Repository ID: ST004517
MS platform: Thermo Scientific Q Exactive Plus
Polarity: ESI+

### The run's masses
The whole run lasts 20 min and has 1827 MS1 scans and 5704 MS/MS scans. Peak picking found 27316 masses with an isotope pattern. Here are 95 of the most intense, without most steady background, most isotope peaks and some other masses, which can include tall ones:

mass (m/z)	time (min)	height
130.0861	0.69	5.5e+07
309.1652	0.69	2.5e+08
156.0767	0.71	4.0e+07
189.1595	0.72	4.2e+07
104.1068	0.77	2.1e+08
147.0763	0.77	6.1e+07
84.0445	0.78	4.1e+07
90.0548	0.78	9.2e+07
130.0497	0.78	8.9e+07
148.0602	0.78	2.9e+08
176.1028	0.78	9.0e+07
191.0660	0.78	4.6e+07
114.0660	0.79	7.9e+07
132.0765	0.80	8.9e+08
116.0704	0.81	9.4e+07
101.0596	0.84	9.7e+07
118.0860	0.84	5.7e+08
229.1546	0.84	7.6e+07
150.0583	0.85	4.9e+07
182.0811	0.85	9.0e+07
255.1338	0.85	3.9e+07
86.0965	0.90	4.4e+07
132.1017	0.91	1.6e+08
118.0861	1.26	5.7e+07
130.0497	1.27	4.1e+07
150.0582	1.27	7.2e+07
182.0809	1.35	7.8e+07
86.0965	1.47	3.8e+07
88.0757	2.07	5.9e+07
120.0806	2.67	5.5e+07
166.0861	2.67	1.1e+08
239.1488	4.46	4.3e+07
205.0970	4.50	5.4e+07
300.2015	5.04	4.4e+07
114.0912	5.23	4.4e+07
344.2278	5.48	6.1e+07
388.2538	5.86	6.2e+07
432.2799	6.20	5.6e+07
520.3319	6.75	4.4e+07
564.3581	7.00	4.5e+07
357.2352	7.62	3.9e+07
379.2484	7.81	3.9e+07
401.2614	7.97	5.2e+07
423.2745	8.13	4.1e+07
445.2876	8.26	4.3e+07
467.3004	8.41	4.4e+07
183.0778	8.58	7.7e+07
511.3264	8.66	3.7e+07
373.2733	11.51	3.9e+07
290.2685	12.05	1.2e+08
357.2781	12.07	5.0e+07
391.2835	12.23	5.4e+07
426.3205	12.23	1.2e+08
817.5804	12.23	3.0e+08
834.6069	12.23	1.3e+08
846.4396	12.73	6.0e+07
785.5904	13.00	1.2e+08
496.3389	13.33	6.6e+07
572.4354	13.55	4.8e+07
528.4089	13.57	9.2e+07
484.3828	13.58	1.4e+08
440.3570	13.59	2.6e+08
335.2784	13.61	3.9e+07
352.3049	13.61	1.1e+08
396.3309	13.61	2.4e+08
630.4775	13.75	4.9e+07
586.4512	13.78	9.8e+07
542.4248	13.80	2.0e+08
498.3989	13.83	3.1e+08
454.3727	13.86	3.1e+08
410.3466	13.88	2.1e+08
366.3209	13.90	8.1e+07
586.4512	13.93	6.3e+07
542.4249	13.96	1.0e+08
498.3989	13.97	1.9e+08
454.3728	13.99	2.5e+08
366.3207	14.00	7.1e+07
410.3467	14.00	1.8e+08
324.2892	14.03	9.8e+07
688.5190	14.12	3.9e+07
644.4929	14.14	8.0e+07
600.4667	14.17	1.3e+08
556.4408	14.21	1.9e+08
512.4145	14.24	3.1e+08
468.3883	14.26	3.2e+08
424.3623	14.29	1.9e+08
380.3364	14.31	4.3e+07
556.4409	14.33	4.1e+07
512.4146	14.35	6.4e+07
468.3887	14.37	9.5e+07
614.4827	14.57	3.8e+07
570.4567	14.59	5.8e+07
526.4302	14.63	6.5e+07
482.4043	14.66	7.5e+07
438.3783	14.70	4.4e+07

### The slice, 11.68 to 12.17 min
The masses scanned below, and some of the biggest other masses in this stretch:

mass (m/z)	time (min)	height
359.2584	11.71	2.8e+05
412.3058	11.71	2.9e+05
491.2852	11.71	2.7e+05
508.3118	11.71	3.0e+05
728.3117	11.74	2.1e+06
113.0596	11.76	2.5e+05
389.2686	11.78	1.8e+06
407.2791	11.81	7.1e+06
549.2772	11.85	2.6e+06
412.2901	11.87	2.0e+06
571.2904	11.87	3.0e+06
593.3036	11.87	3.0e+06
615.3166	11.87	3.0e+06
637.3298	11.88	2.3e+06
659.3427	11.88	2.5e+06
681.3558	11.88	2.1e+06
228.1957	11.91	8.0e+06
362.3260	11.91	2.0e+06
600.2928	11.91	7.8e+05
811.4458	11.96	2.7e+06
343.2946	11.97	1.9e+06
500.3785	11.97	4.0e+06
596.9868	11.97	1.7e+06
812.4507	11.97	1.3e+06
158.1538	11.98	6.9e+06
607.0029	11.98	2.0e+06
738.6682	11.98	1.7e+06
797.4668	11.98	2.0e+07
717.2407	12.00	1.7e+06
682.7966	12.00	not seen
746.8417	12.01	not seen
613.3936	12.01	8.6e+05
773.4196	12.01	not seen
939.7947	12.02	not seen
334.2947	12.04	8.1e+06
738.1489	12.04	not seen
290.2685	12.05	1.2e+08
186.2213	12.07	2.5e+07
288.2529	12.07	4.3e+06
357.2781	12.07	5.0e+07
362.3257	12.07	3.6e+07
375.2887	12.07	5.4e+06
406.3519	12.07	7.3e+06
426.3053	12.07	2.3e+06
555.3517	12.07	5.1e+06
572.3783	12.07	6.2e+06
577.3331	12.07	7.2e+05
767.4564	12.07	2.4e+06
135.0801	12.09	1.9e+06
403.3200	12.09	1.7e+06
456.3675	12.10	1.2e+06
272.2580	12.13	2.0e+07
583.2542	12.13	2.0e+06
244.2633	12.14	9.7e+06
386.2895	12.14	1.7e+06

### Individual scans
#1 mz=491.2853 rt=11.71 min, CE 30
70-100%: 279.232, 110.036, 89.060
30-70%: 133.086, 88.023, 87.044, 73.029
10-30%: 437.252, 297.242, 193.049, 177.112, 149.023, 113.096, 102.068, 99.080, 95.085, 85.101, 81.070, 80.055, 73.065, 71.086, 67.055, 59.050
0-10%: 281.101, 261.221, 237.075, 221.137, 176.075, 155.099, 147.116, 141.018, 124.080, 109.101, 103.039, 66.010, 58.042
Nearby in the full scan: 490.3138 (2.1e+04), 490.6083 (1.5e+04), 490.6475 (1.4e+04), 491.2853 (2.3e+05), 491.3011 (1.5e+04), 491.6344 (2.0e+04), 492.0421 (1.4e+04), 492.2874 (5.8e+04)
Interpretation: Ranked ion formulas (unconfirmed): C24H43O10+, score 0.75. If right, neutral C24H42O10, [M+H]+. Assuming C24H43O10+: assigned ions: 437.252 C24H37O7+, 297.242 C18H33O3+, 279.232 C18H31O2+, 261.221 C18H29O+, 237.075 C12H13O5+, 221.137 C10H21O5+, 193.049 C10H9O4+, 177.112 C8H17O4+, 149.023 C8H5O3+, 147.116 C11H15+, 141.018 C6H5O4+, 113.096 C7H13O+, 109.101 C8H13+, 103.039 C4H7O3+, 99.080 C6H11O+, 95.085 C7H11+, 89.060 C4H9O2+, 87.044 C4H7O2+, 85.101 C6H13+, 81.070 C6H9+, 73.065 C4H9O+, 73.029 C3H5O2+, 71.086 C5H11+, 67.055 C5H7+, 59.050 C3H7O+.

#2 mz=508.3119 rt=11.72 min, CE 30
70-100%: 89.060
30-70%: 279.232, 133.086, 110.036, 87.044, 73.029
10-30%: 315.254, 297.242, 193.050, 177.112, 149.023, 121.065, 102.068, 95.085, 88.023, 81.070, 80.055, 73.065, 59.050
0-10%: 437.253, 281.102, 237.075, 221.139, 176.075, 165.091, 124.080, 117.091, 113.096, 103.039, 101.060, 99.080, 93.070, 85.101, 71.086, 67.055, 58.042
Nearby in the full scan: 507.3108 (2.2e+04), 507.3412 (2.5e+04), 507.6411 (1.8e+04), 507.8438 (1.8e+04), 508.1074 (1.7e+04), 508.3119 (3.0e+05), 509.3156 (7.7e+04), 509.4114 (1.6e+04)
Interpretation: Ranked ion formulas (unconfirmed): C24H46NO10+, score 0.59. If right, neutral C24H42O10, [M+NH4]+. Assuming C24H46NO10+: assigned product ions: 437.253 C24H37O7+, 315.254 C18H35O4+, 297.242 C18H33O3+, 279.232 C18H31O2+, 237.075 C12H13O5+, 221.139 C10H21O5+, 193.050 C10H9O4+, 177.112 C8H17O4+, 165.091 C10H13O2+, 149.023 C8H5O3+, 121.065 C8H9O+, 117.091 C6H13O2+, 113.096 C7H13O+, 103.039 C4H7O3+, 101.060 C5H9O2+, 99.080 C6H11O+, 95.085 C7H11+, 93.070 C7H9+, 89.060 C4H9O2+, 87.044 C4H7O2+, 85.101 C6H13+, 81.070 C6H9+, 73.065 C4H9O+, 73.029 C3H5O2+, 71.086 C5H11+, 67.055 C5H7+, 59.050 C3H7O+.

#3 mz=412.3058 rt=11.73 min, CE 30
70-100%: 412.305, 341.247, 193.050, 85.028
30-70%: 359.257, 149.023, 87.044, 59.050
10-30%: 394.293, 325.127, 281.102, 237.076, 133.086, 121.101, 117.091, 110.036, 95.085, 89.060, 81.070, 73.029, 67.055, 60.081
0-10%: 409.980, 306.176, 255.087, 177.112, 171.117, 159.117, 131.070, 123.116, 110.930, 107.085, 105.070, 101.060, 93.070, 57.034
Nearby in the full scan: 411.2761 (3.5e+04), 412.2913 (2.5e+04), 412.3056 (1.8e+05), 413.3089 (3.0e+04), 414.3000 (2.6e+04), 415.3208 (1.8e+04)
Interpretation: Lipid: CAR 16:2;O (C23H41NO5, [M+H]+). The places of the oxygens and of any double bond are not determined.
Peak assignments: 57.034 C3H5O+; 59.050 C3H7O+; 60.081 C3H10N+; 67.055 C5H7+; 73.029 C3H5O2+; 81.070 C6H9+; 85.028 C4H5O2+; 87.044 C4H7O2+; 93.070 C7H9+; 95.085 C7H11+; 101.060 C5H9O2+; 105.070 C8H9+; 107.085 C8H11+; 110.036 C6H6O2+•; 117.091 C6H13O2+; 121.101 C9H13+; 123.116 C9H15+; 131.070 C6H11O3+; 149.023 C8H5O3+; 159.117 C12H15+; 171.117 C13H15+; 193.050 C10H9O4+; 341.247 C23H33O2+; 359.257 C23H35O3+; 412.305 precursor

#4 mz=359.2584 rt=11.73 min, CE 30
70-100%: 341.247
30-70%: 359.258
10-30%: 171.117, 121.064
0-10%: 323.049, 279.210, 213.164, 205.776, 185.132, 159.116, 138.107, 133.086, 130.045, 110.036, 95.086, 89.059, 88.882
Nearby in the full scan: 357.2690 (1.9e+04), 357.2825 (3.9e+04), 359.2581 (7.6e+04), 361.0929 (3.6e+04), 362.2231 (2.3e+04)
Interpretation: The ion is C23H35O3+. Likely class: Steroids and steroid derivatives. A better scan would help confirm this.
Peak assignments: 95.086 C7H11+; 121.064 C8H9O+; 171.117 C13H15+; 185.132 C14H17+; 213.164 C16H21+; 279.210 C21H27+; 341.247 C23H33O2+; 359.258 precursor

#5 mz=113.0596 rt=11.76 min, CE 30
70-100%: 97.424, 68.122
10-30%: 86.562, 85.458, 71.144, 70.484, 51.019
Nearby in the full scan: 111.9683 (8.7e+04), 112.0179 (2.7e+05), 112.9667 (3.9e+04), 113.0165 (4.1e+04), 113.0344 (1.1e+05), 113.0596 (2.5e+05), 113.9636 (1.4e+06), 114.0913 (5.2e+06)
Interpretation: The ion is C6H9O2+. May be an in-source fragment. Much of the strong signal is not assigned to this ion. The spectrum may be mixed.

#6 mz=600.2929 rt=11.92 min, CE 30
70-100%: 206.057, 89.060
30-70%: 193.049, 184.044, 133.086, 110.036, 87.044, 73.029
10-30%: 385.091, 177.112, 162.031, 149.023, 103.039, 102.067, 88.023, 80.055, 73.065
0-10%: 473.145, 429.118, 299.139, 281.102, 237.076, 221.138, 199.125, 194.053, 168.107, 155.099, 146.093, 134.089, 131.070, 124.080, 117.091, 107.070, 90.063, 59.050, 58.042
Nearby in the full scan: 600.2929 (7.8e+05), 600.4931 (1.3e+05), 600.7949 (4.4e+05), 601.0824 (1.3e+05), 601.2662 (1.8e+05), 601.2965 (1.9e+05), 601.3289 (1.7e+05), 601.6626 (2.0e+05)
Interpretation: Best ion formula, uncertain: C31H42N3O9+. The call may need more than this one scan. The spectrum may be mixed.
Peak assignments: 59.050 C3H7O+; 73.029 C3H5O2+; 73.065 C4H9O+; 87.044 C4H7O2+; 103.039 C4H7O3+; 107.070 C4H11O3+; 110.036 C6H6O2+•; 117.091 C6H13O2+; 131.070 C6H11O3+; 149.023 C8H5O3+; 162.031 C9H6O3+•; 184.044 C4H10NO7+; 193.049 C10H9O4+; 206.057 C11H10O4+•; 237.076 C12H13O5+; 281.102 C14H17O6+; 299.139 C17H19N2O3+; 385.091 C20H17O8+; 429.118 C22H21O9+

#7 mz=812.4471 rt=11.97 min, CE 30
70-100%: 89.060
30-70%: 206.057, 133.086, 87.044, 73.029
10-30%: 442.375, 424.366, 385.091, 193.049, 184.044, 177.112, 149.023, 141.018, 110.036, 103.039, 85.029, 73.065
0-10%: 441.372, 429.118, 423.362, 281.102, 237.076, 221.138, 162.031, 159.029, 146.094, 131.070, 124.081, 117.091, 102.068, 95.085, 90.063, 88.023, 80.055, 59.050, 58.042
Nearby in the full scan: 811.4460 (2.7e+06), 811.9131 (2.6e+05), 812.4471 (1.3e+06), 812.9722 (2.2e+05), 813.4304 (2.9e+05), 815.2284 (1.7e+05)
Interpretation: Tentatively CC1(C)CC(O)C2(C)CCC3(C)C(=CCC4C5(C)CCC(OC6OC(C(=O)O)C(O)C(O)C6OC6OC(C(=O)O)C(O)C(O)C6O)C(C)(CO)C5CCC43C)C2C1 or a related isomer (C42H66O15, [M+H]+). The selected precursor is its M+1 isotope peak.

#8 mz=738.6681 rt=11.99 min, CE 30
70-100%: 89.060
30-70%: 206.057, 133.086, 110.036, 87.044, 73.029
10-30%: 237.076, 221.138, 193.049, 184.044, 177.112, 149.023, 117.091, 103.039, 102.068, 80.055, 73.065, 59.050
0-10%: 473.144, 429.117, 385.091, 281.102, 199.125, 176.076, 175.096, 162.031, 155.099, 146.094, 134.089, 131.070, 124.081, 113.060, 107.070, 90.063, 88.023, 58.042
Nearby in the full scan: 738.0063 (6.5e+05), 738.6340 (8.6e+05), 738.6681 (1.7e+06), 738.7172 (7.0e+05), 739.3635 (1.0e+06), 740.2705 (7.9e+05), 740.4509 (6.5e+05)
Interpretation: Low-mass fragments fit 131.070 C6H11O3+, 117.091 C6H13O2+, 113.060 C6H9O2+, 103.039 C4H7O3+, 89.060 C4H9O2+, 87.044 C4H7O2+, 73.065 C4H9O+, 73.029 C3H5O2+, 59.050 C3H7O+. Commonly read as 89.060 (polyethylene glycol unit), though other structures fit. The spectrum may be mixed.

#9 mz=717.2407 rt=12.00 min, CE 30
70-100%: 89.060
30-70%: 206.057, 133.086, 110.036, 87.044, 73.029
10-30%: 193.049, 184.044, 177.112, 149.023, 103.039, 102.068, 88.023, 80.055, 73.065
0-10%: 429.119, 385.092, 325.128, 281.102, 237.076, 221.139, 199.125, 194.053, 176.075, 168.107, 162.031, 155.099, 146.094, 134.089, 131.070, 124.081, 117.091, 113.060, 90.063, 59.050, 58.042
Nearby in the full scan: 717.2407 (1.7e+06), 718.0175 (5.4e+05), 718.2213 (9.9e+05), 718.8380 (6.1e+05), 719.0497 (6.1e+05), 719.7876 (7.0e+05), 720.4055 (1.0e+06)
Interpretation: Low-mass fragments fit 131.070 C6H11O3+, 117.091 C6H13O2+, 113.060 C6H9O2+, 103.039 C4H7O3+, 89.060 C4H9O2+, 87.044 C4H7O2+, 73.065 C4H9O+, 73.029 C3H5O2+, 59.050 C3H7O+. Commonly read as 89.060 (polyethylene glycol unit), though other structures fit. Ranked ion formulas (unconfirmed): C35H41O16+, score 0.31.

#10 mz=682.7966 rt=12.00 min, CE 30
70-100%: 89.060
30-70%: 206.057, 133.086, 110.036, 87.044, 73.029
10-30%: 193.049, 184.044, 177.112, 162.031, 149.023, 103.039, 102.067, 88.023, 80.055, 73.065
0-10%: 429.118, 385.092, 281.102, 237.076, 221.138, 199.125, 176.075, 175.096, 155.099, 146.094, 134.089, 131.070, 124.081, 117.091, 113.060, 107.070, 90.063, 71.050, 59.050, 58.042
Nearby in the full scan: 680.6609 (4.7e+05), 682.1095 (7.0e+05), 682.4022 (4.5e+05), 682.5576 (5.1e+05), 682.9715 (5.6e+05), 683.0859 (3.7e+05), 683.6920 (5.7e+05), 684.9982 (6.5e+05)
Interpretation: Low-mass fragments fit 131.070 C6H11O3+, 117.091 C6H13O2+, 103.039 C4H7O3+, 89.060 C4H9O2+, 87.044 C4H7O2+, 73.065 C4H9O+, 73.029 C3H5O2+, 59.050 C3H7O+. Commonly read as 89.060 (polyethylene glycol unit), though other structures fit.

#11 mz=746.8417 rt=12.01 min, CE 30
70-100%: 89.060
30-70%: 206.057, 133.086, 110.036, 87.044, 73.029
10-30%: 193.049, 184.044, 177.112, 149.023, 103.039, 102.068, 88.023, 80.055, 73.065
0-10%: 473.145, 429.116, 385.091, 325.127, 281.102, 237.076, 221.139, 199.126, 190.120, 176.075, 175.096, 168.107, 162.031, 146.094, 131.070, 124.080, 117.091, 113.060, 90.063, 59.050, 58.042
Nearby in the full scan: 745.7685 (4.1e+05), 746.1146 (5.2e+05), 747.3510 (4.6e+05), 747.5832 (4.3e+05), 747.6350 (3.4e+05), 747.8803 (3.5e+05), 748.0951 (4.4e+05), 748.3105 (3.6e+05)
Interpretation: Low-mass fragments fit 131.070 C6H11O3+, 117.091 C6H13O2+, 103.039 C4H7O3+, 89.060 C4H9O2+, 87.044 C4H7O2+, 73.065 C4H9O+, 73.029 C3H5O2+. Commonly read as 89.060 (polyethylene glycol unit), though other structures fit.

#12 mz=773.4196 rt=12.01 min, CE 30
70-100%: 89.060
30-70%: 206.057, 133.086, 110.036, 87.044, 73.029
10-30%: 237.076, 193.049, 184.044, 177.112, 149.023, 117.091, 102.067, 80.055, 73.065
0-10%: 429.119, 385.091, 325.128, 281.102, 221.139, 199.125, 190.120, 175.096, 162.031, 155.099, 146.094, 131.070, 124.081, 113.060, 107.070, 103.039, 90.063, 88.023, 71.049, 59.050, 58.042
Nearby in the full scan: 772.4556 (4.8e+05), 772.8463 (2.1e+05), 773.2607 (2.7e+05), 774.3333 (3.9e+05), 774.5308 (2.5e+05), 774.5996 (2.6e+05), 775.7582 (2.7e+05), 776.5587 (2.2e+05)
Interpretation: Low-mass fragments fit 131.070 C6H11O3+, 117.091 C6H13O2+, 113.060 C6H9O2+, 103.039 C4H7O3+, 89.060 C4H9O2+, 87.044 C4H7O2+, 73.065 C4H9O+, 73.029 C3H5O2+. Commonly read as 89.060 (polyethylene glycol unit), though other structures fit.

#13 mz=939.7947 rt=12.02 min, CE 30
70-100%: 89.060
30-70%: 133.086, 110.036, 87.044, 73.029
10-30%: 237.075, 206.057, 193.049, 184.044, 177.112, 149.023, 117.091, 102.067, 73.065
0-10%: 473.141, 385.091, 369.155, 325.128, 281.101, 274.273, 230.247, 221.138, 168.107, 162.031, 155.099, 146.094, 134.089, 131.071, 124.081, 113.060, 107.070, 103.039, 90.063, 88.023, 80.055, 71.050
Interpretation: Low-mass fragments fit 131.071 C6H11O3+, 117.091 C6H13O2+, 113.060 C6H9O2+, 103.039 C4H7O3+, 89.060 C4H9O2+, 87.044 C4H7O2+, 73.065 C4H9O+, 73.029 C3H5O2+. Commonly read as 89.060 (polyethylene glycol unit), though other structures fit.

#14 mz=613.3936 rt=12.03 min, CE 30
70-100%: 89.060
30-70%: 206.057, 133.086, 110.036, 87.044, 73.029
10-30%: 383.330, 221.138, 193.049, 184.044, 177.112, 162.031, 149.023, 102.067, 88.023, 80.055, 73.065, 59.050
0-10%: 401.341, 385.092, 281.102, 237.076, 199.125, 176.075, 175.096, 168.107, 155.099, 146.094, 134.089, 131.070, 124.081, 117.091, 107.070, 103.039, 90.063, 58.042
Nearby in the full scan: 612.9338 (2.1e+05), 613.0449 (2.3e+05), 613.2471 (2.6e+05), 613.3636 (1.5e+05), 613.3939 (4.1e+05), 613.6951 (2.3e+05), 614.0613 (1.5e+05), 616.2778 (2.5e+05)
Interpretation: Low-mass fragments fit 131.070 C6H11O3+, 117.091 C6H13O2+, 103.039 C4H7O3+, 89.060 C4H9O2+, 87.044 C4H7O2+, 73.065 C4H9O+, 73.029 C3H5O2+, 59.050 C3H7O+. Commonly read as 89.060 (polyethylene glycol unit), though other structures fit. The spectrum may be mixed.

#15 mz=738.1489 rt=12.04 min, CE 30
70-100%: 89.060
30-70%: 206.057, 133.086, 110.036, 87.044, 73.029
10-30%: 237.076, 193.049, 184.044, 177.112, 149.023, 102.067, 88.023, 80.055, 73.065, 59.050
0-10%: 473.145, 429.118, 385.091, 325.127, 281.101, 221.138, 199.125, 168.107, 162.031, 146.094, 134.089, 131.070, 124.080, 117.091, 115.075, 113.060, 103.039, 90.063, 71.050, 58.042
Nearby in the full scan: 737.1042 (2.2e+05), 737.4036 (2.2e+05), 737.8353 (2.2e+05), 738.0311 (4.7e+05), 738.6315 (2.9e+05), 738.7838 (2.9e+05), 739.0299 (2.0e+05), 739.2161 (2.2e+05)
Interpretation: Low-mass fragments fit 131.070 C6H11O3+, 117.091 C6H13O2+, 103.039 C4H7O3+, 89.060 C4H9O2+, 87.044 C4H7O2+, 73.065 C4H9O+, 73.029 C3H5O2+, 59.050 C3H7O+. Commonly read as 89.060 (polyethylene glycol unit), though other structures fit. Ranked ion formulas (unconfirmed): C24H37NO23P+, score 0.16.

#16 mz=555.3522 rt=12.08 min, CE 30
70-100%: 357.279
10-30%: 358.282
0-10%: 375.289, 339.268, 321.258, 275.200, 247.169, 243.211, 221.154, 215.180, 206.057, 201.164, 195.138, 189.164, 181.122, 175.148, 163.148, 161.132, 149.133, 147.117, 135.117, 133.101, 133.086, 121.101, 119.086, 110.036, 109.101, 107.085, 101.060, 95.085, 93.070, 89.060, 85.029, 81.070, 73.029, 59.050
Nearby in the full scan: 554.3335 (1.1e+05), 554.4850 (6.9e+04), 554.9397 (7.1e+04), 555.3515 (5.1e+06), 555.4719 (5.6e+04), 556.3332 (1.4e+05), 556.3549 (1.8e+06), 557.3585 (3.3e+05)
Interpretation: Likely formula C30H50O9 ([M+H]+, ion C30H51O9+). Likely class: Steroids and steroid derivatives.
Structure candidates for C30H50O9 [M+H]+, most likely first: 0.15 CC(CCC(=O)O)C1CCC2C3CC(OC4OC(CO)C(O)C(O)C4O)C4CC(O)CCC4(C)C3CCC12C; 0.09 CC(CCC(=O)O)C1CCC2C3CCC4CC(OC5OC(CO)C(O)C(O)C5O)CCC4(C)C3CC(O)C12C; 0.06 chenodeoxycholic acid-3-O-glucoside, CC(CCC(=O)O)C1CCC2C3C(O)CC4CC(OC5OC(CO)C(O)C(O)C5O)CCC4(C)C3CCC12C; 0.70 none of these
Peak assignments: 73.029 C3H5O2+; 81.070 C6H9+; 89.060 C4H9O2+; 95.085 C7H11+; 121.101 C9H13+; 135.117 C10H15+; 147.117 C11H15+; 149.133 C11H17+; 161.132 C12H17+; 175.148 C13H19+; 201.164 C15H21+; 215.180 C16H23+; 357.279 C24H37O2+; 375.289 C24H39O3+

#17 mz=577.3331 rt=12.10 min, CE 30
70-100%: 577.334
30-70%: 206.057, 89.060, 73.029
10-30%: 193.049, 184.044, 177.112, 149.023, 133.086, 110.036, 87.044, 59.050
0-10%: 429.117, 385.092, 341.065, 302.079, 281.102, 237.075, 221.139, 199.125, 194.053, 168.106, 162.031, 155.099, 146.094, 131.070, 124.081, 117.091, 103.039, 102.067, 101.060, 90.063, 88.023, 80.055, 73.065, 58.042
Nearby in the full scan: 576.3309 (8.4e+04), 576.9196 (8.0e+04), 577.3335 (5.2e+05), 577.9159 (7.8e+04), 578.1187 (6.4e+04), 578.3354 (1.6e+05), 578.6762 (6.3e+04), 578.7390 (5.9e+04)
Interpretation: Appears at about the same time as scan 16, and together they fit one molecule, C30H50O9, as [M+H]+ there and [M+Na]+ here. That would make the ion C30H50NaO9+.
Peak assignments: 59.050 C3H7O+; 73.029 C3H5O2+; 73.065 C4H9O+; 87.044 C4H7O2+; 89.060 C4H9O2+; 101.060 C5H9O2+; 103.039 C4H7O3+; 110.036 C6H6O2+•; 117.091 C6H13O2+; 131.070 C6H11O3+; 149.023 C8H5O3+; 162.031 C9H6O3+•; 177.112 C8H17O4+; 193.049 C10H9O4+; 206.057 C11H10O4+•; 221.139 C10H21O5+; 237.075 C12H13O5+; 281.102 C14H17O6+; 577.334 precursor

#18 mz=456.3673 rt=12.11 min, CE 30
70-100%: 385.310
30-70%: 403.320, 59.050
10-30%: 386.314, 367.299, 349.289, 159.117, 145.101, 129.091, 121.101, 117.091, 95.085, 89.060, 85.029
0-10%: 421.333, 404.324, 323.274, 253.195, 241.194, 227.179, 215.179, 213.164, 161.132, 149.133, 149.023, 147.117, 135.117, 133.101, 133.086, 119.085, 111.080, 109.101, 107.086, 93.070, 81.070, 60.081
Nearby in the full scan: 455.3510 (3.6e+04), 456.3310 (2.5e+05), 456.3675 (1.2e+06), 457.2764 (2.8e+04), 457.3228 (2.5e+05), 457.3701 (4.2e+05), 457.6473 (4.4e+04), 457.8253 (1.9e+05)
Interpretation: The ion is C26H50NO5+. Likely class: Steroids and steroid derivatives.
Peak assignments: 59.050 C3H7O+; 81.070 C6H9+; 85.029 C4H5O2+; 93.070 C7H9+; 95.085 C7H11+; 107.086 C8H11+; 109.101 C8H13+; 111.080 C7H11O+; 117.091 C6H13O2+; 119.085 C9H11+; 121.101 C9H13+; 129.091 C7H13O2+; 135.117 C10H15+; 145.101 C11H13+; 147.117 C11H15+; 149.023 C8H5O3+; 149.133 C11H17+; 159.117 C12H15+; 161.132 C12H17+; 213.164 C16H21+; 215.179 C16H23+; 227.179 C17H23+; 241.194 C18H25+; 323.274 C24H35+; 367.299 C26H39O+; 385.310 C26H41O2+; 403.320 C26H43O3+

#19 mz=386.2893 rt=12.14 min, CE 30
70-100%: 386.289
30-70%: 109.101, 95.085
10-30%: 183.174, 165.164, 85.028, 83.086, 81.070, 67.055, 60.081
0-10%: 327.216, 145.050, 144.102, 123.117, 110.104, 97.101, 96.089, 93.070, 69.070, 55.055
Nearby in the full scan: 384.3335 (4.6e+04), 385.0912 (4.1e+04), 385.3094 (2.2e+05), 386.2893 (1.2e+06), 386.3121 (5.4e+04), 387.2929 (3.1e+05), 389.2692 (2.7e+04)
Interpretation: The ion is C21H40NO5+. Likely class: Fatty Acyls.
Peak assignments: 55.055 C4H7+; 60.081 C3H10N+; 67.055 C5H7+; 69.070 C5H9+; 81.070 C6H9+; 83.086 C6H11+; 85.028 C4H5O2+; 95.085 C7H11+; 97.101 C7H13+; 109.101 C8H13+; 123.117 C9H15+; 144.102 C7H14NO2+; 145.050 C6H9O4+; 165.164 C12H21+; 183.174 C12H23O+; 327.216 C18H31O5+; 386.289 precursor

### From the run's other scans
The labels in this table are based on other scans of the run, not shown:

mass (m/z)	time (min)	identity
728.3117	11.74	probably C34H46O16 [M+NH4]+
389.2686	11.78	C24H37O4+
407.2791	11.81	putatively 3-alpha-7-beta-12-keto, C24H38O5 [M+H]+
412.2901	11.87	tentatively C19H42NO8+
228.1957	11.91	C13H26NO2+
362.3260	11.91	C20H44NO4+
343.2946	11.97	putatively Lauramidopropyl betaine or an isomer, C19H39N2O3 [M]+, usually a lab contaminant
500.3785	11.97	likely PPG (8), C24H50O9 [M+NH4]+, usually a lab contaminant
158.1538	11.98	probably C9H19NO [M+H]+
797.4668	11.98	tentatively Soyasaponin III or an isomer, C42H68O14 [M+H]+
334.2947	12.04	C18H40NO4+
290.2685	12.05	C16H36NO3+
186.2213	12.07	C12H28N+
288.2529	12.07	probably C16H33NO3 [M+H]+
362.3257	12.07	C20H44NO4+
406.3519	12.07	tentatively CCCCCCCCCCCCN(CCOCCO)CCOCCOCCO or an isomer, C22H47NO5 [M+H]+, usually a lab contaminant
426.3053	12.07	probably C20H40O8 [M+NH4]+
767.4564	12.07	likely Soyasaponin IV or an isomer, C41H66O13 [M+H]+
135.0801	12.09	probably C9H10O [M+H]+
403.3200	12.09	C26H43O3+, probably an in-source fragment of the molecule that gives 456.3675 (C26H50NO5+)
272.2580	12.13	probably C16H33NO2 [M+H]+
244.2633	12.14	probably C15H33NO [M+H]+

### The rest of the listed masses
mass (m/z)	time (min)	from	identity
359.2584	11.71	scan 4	probably C23H35O3+
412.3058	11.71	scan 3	CAR 16:2;O, C23H41NO5 [M+H]+
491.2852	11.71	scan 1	not assigned
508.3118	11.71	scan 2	not assigned
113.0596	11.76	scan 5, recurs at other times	probably C6H9O2+ (the spectrum may be mixed) (perhaps background, or a peak's tail)
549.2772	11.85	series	likely a PEG-type polymer or detergent, in a series 44.026 Da apart in neutral mass
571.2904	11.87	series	likely a PEG-type polymer or detergent, in a series 44.026 Da apart in neutral mass
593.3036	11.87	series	likely a PEG-type polymer or detergent, in a series 44.026 Da apart in neutral mass
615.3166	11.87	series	likely a PEG-type polymer or detergent, in a series 44.026 Da apart in neutral mass
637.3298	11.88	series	likely a PEG-type polymer or detergent, in a series 44.026 Da apart in neutral mass
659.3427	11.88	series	likely a PEG-type polymer or detergent, in a series 44.026 Da apart in neutral mass
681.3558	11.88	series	likely a PEG-type polymer or detergent, in a series 44.026 Da apart in neutral mass
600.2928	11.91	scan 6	tentatively C31H42N3O9+ (the spectrum may be mixed)
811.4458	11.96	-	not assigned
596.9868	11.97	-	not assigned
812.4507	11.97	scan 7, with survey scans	probably an isotope peak of 811.4458
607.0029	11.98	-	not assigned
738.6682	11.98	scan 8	not assigned
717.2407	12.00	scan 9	not assigned
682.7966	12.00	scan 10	not assigned
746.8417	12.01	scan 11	not assigned
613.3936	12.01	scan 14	not assigned
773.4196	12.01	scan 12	not assigned
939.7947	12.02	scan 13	not assigned
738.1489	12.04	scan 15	not assigned
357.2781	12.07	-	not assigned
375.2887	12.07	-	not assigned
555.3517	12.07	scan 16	probably C30H50O9 [M+H]+
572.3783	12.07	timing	probably [M+NH4]+ of the molecule that gives 555.3517 (C30H50O9)
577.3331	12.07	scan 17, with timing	probably [M+Na]+ of the molecule that gives 555.3517 (C30H50O9)
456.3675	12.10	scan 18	C26H50NO5+
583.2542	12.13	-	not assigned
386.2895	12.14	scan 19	C21H40NO5+

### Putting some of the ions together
- At 12.07 min, 3 masses probably come from one molecule, C30H50O9: 555.3517 [M+H]+, 577.3331 [M+Na]+ and 572.3783 [M+NH4]+.